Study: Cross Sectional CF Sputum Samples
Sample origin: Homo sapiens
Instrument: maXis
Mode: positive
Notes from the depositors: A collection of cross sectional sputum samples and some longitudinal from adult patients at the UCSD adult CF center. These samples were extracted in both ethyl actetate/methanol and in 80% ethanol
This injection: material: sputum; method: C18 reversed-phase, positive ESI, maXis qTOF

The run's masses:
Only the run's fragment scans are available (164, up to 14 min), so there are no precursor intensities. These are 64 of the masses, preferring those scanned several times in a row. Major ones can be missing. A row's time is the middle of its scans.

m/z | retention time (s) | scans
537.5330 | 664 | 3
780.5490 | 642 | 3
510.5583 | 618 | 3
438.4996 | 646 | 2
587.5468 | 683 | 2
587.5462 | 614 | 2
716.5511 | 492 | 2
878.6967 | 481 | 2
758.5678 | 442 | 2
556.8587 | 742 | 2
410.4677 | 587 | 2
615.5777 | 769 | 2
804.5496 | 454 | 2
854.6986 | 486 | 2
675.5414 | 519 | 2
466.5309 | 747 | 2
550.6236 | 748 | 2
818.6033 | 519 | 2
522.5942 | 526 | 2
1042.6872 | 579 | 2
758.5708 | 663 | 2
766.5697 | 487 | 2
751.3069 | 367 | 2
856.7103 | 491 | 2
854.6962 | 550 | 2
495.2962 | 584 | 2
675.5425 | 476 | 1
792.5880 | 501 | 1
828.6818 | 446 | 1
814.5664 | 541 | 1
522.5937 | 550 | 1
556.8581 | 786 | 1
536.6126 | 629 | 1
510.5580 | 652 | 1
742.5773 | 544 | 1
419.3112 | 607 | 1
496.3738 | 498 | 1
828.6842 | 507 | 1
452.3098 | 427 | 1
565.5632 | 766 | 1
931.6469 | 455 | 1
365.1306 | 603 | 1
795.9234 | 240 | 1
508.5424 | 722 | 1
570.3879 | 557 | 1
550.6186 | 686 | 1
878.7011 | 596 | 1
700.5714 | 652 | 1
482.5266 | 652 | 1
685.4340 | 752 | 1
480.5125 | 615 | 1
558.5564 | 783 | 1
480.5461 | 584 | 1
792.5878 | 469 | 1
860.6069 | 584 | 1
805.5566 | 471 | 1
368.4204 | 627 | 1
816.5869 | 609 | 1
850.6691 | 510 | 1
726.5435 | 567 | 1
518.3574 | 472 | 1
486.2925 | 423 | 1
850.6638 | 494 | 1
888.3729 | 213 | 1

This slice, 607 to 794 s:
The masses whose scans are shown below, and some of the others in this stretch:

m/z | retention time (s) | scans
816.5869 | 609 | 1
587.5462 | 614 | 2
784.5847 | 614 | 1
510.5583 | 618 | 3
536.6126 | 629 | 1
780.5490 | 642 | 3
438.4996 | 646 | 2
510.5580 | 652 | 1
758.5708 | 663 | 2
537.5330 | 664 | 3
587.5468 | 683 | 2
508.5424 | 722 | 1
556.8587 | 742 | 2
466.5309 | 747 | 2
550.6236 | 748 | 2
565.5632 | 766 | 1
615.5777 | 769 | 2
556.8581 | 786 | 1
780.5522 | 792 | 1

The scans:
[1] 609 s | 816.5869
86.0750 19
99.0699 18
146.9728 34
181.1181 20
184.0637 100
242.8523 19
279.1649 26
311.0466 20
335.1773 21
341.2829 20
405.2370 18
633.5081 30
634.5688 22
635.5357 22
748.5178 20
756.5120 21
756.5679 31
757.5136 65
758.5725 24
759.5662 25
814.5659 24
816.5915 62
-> Tentative composition C46H84NNaO7P+. Another ion of the same compound would help confirm this.

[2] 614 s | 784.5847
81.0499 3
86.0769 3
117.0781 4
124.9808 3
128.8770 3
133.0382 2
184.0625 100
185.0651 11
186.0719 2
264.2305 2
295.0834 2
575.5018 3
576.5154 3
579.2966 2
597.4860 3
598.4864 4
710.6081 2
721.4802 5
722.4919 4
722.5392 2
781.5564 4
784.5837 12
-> Ion formula C44H83NO8P+; adduct and structure open. A better scan would help confirm this. Much of the strong signal is not assigned to this ion.

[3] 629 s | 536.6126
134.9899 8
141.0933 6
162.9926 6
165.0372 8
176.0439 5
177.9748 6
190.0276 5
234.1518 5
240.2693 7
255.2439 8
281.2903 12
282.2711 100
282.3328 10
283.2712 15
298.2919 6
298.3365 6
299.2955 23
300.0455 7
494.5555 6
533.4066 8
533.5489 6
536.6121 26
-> Tentative composition C37H78N+. Much of the strong signal is not assigned to this ion.

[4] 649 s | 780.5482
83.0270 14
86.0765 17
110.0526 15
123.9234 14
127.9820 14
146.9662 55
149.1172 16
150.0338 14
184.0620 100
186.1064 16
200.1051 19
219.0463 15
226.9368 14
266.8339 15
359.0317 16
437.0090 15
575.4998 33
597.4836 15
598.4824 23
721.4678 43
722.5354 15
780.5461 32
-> Tentative composition C44H79NO8P+. A better scan would help confirm this.

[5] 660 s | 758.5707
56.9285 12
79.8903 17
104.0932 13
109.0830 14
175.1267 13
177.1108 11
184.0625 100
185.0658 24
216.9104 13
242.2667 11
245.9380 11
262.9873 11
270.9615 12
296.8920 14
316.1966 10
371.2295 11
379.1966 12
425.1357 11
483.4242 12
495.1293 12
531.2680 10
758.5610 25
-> Tentative composition C42H81NO8P+. A better scan would help confirm this. Much of the strong signal is not assigned to this ion.

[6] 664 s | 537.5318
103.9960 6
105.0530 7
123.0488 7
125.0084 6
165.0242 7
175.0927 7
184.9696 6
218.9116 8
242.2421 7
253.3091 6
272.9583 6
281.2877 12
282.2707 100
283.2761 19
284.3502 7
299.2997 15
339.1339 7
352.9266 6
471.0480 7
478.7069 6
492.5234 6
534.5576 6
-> Tentative composition C34H69N2O2+. A better scan would help confirm this. Much of the strong signal is not assigned to this ion.

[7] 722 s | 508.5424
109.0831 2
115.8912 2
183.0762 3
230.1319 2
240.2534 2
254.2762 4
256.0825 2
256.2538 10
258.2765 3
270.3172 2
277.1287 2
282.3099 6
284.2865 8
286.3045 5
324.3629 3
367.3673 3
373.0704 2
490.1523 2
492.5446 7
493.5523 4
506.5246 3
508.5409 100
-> Tentative composition C34H70NO+. A better scan would help confirm this.

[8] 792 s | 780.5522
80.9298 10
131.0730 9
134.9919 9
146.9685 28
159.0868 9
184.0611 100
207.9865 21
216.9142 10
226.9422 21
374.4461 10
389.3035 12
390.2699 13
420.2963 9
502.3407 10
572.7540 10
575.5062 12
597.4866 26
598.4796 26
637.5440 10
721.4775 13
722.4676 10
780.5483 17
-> Tentative composition C42H80NNaO8P+. Confidence 0.69.
Peak assignments: 721.4775 C39H71NaO8P+ (loss of C3H9N); 780.5483 C42H80NNaO8P+ precursor

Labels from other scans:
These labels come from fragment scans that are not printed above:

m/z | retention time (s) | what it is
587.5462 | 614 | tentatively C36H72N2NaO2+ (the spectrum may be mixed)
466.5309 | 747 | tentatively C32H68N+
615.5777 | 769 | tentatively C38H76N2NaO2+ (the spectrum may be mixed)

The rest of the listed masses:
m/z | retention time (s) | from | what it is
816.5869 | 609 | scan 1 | tentatively C46H84NNaO7P+
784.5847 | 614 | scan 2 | probably C44H83NO8P+ (the spectrum may be mixed)
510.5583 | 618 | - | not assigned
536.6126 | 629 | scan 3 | tentatively C37H78N+ (the spectrum may be mixed)
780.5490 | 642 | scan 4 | tentatively C44H79NO8P+
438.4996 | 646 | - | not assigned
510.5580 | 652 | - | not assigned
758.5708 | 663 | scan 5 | tentatively C42H81NO8P+ (the spectrum may be mixed)
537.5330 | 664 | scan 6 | tentatively C34H69N2O2+ (the spectrum may be mixed)
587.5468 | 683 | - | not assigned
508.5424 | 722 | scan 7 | tentatively C34H70NO+
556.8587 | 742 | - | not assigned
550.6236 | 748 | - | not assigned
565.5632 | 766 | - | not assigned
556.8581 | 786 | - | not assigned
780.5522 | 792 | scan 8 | tentatively C42H80NNaO8P+